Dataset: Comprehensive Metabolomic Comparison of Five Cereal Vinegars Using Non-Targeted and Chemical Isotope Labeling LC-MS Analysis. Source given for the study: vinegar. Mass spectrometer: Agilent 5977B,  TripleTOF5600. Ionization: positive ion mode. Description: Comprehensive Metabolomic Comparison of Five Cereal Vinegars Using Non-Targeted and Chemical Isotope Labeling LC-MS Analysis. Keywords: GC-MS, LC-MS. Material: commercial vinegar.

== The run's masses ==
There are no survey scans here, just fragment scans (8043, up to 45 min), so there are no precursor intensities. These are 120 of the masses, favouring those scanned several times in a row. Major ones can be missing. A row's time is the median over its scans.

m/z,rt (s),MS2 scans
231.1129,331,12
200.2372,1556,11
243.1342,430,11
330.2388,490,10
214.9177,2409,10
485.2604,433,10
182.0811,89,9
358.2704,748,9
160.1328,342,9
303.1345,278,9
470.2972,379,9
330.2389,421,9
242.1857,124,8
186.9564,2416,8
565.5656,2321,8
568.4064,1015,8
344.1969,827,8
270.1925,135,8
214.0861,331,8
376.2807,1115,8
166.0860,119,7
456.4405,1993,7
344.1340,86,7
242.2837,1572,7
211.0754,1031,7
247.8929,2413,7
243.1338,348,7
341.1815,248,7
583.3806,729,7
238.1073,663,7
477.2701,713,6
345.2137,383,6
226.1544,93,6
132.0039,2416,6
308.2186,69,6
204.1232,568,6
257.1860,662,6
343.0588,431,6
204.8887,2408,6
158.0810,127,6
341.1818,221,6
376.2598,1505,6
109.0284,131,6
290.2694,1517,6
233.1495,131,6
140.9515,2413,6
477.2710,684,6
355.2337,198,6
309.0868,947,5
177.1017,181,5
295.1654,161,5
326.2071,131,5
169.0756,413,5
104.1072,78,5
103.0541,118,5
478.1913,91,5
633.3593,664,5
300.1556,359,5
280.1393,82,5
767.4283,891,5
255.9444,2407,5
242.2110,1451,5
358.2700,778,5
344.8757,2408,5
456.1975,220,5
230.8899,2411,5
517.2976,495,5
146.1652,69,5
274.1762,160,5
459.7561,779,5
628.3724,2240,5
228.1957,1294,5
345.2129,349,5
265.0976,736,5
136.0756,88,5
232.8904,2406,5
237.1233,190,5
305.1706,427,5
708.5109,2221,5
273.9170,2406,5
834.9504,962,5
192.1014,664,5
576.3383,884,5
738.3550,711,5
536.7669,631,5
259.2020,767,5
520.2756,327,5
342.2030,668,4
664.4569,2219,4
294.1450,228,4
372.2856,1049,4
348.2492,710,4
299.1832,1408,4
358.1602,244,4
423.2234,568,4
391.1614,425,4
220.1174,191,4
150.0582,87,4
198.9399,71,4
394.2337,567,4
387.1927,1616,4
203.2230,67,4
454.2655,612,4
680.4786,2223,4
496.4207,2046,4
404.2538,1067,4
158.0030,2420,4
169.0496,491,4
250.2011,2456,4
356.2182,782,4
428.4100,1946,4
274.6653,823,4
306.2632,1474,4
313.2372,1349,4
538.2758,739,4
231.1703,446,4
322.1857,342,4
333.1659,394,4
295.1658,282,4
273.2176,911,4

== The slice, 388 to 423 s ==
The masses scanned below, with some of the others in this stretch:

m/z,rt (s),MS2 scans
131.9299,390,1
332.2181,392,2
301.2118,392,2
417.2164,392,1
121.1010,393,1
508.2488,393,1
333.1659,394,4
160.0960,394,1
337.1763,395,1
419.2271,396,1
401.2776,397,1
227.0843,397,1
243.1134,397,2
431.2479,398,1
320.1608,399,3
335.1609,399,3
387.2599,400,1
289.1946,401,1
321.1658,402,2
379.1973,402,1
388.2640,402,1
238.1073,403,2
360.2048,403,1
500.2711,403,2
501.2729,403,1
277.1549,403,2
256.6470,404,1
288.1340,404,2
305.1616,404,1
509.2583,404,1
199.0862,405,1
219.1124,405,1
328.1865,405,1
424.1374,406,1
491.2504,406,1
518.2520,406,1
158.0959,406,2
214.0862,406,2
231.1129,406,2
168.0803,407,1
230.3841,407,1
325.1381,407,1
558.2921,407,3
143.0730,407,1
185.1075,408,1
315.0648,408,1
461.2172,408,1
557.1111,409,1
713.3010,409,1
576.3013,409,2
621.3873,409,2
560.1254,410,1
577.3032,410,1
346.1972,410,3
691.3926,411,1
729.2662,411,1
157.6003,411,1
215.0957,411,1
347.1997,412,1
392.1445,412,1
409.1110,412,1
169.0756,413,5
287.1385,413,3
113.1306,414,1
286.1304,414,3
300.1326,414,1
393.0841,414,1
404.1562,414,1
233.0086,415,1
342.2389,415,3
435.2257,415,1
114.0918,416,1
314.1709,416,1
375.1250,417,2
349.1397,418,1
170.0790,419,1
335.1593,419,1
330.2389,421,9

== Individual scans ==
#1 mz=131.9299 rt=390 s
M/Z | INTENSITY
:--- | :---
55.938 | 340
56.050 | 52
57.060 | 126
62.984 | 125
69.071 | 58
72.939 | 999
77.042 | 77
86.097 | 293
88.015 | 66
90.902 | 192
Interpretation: Reads as inorganic or metal-containing ion. Estimated probability 0.80.

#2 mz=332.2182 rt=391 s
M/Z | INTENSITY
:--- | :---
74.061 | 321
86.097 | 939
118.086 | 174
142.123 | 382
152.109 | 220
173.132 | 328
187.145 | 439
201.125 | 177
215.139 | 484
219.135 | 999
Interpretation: Tentatively Ile-Thr-Val, CCC(C)C(N)C(=O)NC(C(=O)NC(C(=O)O)C(C)C)C(C)O or a related isomer (C15H29N3O5, [M+H]+). Estimated probability 0.52. Class: Polypeptides.
Structure candidates for C15H29N3O5 [M+H]+, most likely first: Ile-Thr-Val, CCC(C)C(N)C(=O)NC(C(=O)NC(C(=O)O)C(C)C)C(C)O (41%); Leu-Thr-Val, CC(C)CC(N)C(=O)NC(C(=O)NC(C(=O)O)C(C)C)C(C)O (7%); something else (52%)
Fragment ions: 86.097: C5H12N+; 118.086: C5H12NO2+; 142.123: C8H16NO+; 173.132: C13H17+; 187.145: C9H19N2O2+; 215.139: C10H19N2O3+; 219.135: C9H19N2O4+

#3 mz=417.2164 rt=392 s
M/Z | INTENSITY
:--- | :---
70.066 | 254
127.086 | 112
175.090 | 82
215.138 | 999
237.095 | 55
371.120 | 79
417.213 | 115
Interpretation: Ion formula C18H33N4O5S+; adduct and structure open. A better scan would help confirm this.

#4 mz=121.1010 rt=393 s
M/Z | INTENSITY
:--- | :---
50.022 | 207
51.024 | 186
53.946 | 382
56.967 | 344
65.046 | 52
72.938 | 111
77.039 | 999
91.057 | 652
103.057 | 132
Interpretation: Ion formula C9H13+; adduct and structure open. Possibly formed in the source. Some main peaks are unassigned, so the spectrum may be mixed.

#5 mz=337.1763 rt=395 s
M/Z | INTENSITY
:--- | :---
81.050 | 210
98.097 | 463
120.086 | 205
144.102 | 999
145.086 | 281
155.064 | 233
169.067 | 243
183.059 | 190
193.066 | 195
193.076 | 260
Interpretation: By mass alone: 145.086 C7H13O3+, 144.102 C7H14NO2+, 98.097 C6H12N+.

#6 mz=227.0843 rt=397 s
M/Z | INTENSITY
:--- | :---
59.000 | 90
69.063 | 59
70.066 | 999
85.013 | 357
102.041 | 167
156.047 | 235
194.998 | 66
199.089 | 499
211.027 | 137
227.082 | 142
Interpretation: Tentative composition C10H15N2O2S+. This spectrum alone may not be enough to confirm it.

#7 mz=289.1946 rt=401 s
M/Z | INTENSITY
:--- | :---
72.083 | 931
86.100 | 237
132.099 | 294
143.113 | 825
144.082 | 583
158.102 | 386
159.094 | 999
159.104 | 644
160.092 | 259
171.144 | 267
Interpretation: Ion formula C13H26N3O4+; adduct and structure open. The selected precursor is its M+1 isotope peak.

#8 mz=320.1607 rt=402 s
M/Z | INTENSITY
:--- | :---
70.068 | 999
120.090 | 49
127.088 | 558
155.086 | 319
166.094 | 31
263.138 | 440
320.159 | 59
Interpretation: Ion formula C16H22N3O4+; adduct and structure open. A better scan would help confirm this. Some main peaks are unassigned, so the spectrum may be mixed.

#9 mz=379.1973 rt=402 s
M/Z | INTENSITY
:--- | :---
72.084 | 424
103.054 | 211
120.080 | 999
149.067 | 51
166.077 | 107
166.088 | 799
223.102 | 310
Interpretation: Tentative composition C18H27N4O5+. A better scan would help confirm this.

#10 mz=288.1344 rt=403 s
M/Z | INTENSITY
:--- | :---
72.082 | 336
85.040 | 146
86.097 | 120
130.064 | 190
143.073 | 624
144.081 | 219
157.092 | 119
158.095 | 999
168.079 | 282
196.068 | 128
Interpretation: By mass alone: 144.081 C10H10N+, 86.097 C5H12N+, 85.040 C3H5N2O+.

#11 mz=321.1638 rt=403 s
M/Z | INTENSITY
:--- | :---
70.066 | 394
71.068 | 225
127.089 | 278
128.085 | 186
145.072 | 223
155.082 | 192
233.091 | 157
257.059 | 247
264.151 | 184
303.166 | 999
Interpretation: Tentative composition C16H22N3O4+. The selected precursor is its M+1 isotope peak.

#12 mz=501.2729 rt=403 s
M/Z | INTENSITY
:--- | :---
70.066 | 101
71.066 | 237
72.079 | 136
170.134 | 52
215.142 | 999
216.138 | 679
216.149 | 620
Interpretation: [M+H]+ of C27H32N8O2; best candidate, uncertain: Adavosertib, C=CCn1c(=O)c2cnc(Nc3ccc(N4CCN(C)CC4)cc3)nc2n1-c1cccc(C(C)(C)O)n1. Estimated probability 0.52.
Fragment ions: 70.066: C4H8N+; 215.142: C13H17N3+•; 216.138: C14H18NO+; 216.149: C13H18N3+

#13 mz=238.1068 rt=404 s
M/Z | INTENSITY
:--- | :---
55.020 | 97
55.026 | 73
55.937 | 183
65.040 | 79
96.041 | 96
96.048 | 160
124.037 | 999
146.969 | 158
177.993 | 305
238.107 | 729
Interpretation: Ion formula C12H16NO4+; adduct and structure open. A better scan would help confirm this. Some main peaks are unassigned, so the spectrum may be mixed.

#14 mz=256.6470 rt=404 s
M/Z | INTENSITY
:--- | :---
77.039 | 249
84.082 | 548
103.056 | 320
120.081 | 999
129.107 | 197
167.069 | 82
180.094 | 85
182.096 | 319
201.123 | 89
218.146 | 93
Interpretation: Unassigned.

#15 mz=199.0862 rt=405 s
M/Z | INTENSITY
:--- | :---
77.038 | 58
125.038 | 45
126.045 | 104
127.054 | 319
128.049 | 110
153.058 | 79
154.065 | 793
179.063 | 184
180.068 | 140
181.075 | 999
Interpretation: Ion C12H11N2O+, likely [M+H]+ of C12H10N2O; structure open. Estimated probability 0.93.
Structure candidates for C12H10N2O [M+H]+, most likely first: OCc1nccc2c1[nH]c1ccccc12 (19%); 9H-pyrido[3,4-b]indol-3-ylmethanol, OCc1cc2c(cn1)[nH]c1ccccc12 (12%); something else (69%)
Fragment ions: 77.038: C6H5+; 127.054: C10H7+ (C2H4N2O lost); 128.049: C9H6N+ (C3H5NO lost); 154.065: C11H8N+ (CH3NO lost); 180.068: C12H8N2+•

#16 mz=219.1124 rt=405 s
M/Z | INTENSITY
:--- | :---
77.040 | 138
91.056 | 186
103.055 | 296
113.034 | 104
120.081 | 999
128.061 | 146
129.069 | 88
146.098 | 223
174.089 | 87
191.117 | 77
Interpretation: Ion C12H15N2O2+, likely [M+H]+ of C12H14N2O2; structure open. Estimated probability 0.96. Class: Carboxylic acids and derivatives.
Structure candidates for C12H14N2O2 [M+H]+, most likely first: Cyclo(L-Phe-Ala), CC1NC(=O)C(Cc2ccccc2)NC1=O (45%); something else (55%)
Fragment ions: 77.040: C6H5+; 103.055: C8H7+; 113.034: C4H5N2O2+; 120.081: C8H10N+ (C4H5NO2 lost)

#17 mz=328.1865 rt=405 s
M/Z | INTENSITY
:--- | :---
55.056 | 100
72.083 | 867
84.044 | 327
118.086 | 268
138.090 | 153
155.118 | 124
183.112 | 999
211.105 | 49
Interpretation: Tentative composition C15H26N3O5+. This ion alone may not settle the call.

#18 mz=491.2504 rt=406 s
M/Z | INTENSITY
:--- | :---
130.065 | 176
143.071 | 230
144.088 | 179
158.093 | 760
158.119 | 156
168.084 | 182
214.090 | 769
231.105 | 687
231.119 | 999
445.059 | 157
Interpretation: By mass alone: 143.071 C7H11O3+, 130.065 C9H8N+. Commonly read as 130.065 (indole methylene), though other structures fit.

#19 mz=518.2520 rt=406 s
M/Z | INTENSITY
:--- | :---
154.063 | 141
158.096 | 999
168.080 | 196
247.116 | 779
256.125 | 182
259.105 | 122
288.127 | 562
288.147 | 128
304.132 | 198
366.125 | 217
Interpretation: By mass alone: 158.096 C11H12N+.

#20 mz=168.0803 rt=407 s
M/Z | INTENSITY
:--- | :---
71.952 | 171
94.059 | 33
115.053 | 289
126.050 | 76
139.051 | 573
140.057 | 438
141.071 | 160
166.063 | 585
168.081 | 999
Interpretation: Ion formula C12H10N+; adduct and structure open. A better scan would help confirm this.

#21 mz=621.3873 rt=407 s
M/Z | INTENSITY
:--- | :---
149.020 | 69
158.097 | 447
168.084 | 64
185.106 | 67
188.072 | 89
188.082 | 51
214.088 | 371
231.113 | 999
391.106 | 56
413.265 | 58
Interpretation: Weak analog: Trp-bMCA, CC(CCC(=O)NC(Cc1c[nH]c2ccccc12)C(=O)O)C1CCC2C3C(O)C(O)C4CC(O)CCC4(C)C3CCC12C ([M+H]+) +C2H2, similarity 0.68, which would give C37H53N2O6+. By mass alone: 158.097 C11H12N+.

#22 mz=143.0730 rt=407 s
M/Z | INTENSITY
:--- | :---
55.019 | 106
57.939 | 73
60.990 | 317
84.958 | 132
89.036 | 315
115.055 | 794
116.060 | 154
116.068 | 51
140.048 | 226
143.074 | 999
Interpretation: By mass alone: 115.055 C9H7+, 55.019 C3H3O+.

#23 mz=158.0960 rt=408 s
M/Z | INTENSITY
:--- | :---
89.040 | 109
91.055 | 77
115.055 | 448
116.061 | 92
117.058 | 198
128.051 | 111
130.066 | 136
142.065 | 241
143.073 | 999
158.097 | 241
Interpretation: Ion formula C11H12N+; adduct and structure open. Possibly formed in the source. Estimated probability 1.00.
Fragment ions: 91.055: C7H7+ (C4H5N lost); 115.055: C9H7+ (C2H5N lost); 117.058: C8H7N+•; 130.066: C9H8N+ (C2H4 lost); 142.065: C10H8N+ (CH4 lost); 143.073: C10H9N+•; 158.097: C11H12N+ precursor

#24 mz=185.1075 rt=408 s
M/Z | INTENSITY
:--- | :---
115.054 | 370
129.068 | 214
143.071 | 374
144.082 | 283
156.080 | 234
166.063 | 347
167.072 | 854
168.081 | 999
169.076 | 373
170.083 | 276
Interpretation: Losses from the precursor: NH3 to 168.081. By mass alone: 144.082 C10H10N+, 115.054 C9H7+.

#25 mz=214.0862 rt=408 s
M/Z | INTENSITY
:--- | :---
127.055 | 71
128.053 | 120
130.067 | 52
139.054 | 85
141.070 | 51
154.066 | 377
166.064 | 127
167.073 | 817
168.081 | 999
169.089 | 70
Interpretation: Ion formula C13H12NO2+; adduct and structure open. Estimated probability 1.00.
Fragment ions: 127.055: C10H7+ (C3H5NO2 lost); 139.054: C11H7+ (C2H5NO2 lost); 141.070: C11H9+ (C2H3NO2 lost); 154.066: C11H8N+ (C2H4O2 lost); 167.073: C12H9N+•; 168.081: C12H10N+ (CH2O2 lost)

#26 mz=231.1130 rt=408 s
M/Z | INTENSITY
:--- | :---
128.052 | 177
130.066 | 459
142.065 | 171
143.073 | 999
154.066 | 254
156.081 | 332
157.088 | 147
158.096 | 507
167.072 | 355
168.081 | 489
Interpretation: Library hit: Tetrahydroharman-3-carboxylic acid; C13H14N2O2; [M+H]+; CC1NC(C(=O)O)Cc2c1[nH]c1ccccc21.
Fragment ions: 130.066: C9H8N+ indolylmethyl (quinolinium); 142.065: C10H8N+ (C3H7NO2 lost); 143.073: C10H9N+•; 154.066: C11H8N+ (C2H7NO2 lost); 156.081: C11H10N+ (C2H5NO2 lost); 157.088: C11H11N+•; 158.096: C11H12N+ (C2H3NO2 lost); 168.081: C12H10N+ (CH5NO2 lost)

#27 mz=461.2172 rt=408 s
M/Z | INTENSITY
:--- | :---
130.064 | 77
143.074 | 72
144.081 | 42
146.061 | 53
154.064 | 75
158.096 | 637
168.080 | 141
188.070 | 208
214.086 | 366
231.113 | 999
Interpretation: Appears at about the same time as scan 26, and together they fit one molecule, C13H14N2O2, as [M+H]+ there and [2M+H]+ here. So this ion is probably C26H29N4O4+.
Fragment ions: 144.081: C10H10N+; 146.061: C9H8NO+; 154.064: C11H8N+; 188.070: C11H10NO2+; 214.086: C13H12NO2+; 231.113: C13H15N2O2+

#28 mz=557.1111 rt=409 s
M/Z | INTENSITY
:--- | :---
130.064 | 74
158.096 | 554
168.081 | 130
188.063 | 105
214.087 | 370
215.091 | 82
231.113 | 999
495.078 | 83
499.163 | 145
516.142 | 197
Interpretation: By mass alone: 158.096 C11H12N+.

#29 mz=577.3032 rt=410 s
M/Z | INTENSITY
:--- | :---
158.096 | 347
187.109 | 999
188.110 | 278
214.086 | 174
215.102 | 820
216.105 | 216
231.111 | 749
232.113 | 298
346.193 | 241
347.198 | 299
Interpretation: By mass alone: 158.096 C11H12N+.

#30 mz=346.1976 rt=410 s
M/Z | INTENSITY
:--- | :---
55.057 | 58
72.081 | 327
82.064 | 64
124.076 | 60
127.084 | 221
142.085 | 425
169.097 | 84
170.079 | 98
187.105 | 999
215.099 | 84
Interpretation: Ion formula C15H28N3O6+; adduct and structure open. A better scan would help confirm this. Some main peaks are unassigned, so the spectrum may be mixed.

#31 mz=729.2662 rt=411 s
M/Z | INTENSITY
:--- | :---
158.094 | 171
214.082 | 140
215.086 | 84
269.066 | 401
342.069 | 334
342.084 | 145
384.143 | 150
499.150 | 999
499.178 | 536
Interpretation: Ranked ion formulas (unconfirmed): C27H45N4O19+, score 0.19.

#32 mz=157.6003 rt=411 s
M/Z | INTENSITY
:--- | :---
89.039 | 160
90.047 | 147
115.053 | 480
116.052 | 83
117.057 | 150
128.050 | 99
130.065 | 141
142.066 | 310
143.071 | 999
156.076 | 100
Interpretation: Unassigned.

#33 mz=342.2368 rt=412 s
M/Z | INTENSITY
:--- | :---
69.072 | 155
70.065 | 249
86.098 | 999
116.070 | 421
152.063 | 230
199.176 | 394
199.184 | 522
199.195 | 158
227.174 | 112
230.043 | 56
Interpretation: Ion formula C17H32N3O4+; adduct and structure open. A better scan would help confirm this. Some main peaks are unassigned, so the spectrum may be mixed.

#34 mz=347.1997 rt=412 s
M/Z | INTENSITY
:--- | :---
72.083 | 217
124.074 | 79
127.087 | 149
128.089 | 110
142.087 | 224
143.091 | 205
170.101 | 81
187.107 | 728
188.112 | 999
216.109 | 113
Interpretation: Tentative composition C16H31N2O4S+.

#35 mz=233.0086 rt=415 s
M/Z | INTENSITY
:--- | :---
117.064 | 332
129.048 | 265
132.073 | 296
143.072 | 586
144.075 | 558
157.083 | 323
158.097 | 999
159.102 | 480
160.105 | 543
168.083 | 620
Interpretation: No confident match or formula.

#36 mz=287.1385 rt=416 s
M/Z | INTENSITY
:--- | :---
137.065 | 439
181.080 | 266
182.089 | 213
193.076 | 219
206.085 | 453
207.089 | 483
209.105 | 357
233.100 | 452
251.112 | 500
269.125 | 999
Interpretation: Ion C16H19N2O3+, likely [M+H]+ of C16H18N2O3; structure open.

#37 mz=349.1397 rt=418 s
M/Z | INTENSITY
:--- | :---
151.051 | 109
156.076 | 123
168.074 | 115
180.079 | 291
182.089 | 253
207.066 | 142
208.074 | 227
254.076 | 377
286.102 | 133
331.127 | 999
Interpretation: By mass alone: 156.076 C6H10N3O2+.

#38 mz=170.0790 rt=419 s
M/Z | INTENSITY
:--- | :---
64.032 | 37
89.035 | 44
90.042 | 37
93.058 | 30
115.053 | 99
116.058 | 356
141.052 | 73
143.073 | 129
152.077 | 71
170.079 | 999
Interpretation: Ion formula C11H9N2+; adduct and structure open. The selected precursor is its M+1 isotope peak.

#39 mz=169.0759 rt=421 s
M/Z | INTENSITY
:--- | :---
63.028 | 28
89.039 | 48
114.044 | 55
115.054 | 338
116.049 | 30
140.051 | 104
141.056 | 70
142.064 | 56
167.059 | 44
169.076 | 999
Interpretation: Ion formula C11H9N2+; adduct and structure open. This ion alone may not settle the call. Estimated probability 0.96.
Fragment ions: 89.039: C7H5+ (C4H4N2 lost); 115.054: C9H7+ (C2H2N2 lost); 116.049: C8H6N+ (C3H3N lost); 169.076: C11H9N2+ precursor

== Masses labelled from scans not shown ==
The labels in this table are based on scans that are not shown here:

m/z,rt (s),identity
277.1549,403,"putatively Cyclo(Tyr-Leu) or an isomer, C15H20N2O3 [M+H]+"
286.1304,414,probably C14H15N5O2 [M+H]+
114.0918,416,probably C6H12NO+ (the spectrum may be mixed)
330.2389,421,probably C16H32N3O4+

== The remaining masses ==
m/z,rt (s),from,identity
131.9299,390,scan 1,probably an inorganic or metal-containing ion
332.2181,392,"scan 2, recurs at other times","tentatively Ile-Thr-Val or an isomer, C15H29N3O5 [M+H]+ (perhaps background, or a peak's tail)"
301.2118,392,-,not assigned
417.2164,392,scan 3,probably C18H33N4O5S+
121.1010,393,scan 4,probably C9H13+ (the spectrum may be mixed)
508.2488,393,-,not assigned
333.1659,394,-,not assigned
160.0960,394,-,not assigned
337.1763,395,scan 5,not assigned
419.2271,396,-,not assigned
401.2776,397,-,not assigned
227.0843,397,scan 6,tentatively C10H15N2O2S+
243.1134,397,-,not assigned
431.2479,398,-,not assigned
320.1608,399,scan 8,probably C16H22N3O4+ (the spectrum may be mixed)
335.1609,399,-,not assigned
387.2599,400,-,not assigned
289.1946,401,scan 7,perhaps an isotope peak of C13H26N3O4+
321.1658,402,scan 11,perhaps an isotope peak of C16H22N3O4+
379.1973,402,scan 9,tentatively C18H27N4O5+
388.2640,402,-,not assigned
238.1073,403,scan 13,probably C12H16NO4+ (the spectrum may be mixed)
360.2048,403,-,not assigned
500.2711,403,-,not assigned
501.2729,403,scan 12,"tentatively Adavosertib, C27H32N8O2 [M+H]+"
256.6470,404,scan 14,not assigned
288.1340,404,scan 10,not assigned
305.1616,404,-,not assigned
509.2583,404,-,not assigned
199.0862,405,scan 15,probably C12H10N2O [M+H]+
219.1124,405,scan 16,probably C12H14N2O2 [M+H]+
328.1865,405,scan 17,tentatively C15H26N3O5+
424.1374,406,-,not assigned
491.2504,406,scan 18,not assigned
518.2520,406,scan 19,not assigned
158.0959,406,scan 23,C11H12N+
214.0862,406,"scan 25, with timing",probably [M+H-NH3]+ of the molecule that gives 231.1129 (putatively Tetrahydroharman-3-carboxylic acid)
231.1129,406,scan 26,"putatively Tetrahydroharman-3-carboxylic acid, C13H14N2O2 [M+H]+"
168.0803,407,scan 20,probably C12H10N+
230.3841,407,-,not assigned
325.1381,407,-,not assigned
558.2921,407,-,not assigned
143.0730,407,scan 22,not assigned
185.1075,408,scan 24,not assigned
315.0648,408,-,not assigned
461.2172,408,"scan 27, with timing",probably [2M+H]+ of the molecule that gives 231.1129 (putatively Tetrahydroharman-3-carboxylic acid)
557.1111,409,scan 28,not assigned
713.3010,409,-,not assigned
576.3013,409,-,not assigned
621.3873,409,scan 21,not assigned
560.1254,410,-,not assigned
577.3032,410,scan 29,not assigned
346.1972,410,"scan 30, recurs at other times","probably C15H28N3O6+ (the spectrum may be mixed) (perhaps background, or a peak's tail)"
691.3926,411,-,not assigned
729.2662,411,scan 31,not assigned
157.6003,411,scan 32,not assigned
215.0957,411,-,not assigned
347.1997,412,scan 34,tentatively C16H31N2O4S+
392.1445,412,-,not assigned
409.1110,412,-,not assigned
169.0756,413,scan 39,probably C11H9N2+
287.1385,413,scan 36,probably C16H18N2O3 [M+H]+
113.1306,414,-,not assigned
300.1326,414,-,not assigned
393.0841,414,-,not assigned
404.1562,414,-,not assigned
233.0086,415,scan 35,not assigned
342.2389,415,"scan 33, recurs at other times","probably C17H32N3O4+ (the spectrum may be mixed) (perhaps background, or a peak's tail)"
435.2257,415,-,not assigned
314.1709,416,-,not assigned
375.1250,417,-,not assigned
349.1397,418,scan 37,not assigned
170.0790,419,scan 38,perhaps an isotope peak of C11H9N2+
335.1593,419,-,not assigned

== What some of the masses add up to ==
- At 406 s, 3 masses probably come from one molecule, putatively Tetrahydroharman-3-carboxylic acid (C13H14N2O2): 231.1129 [M+H]+, 461.2172 [2M+H]+ and 214.0862 [M+H-NH3]+.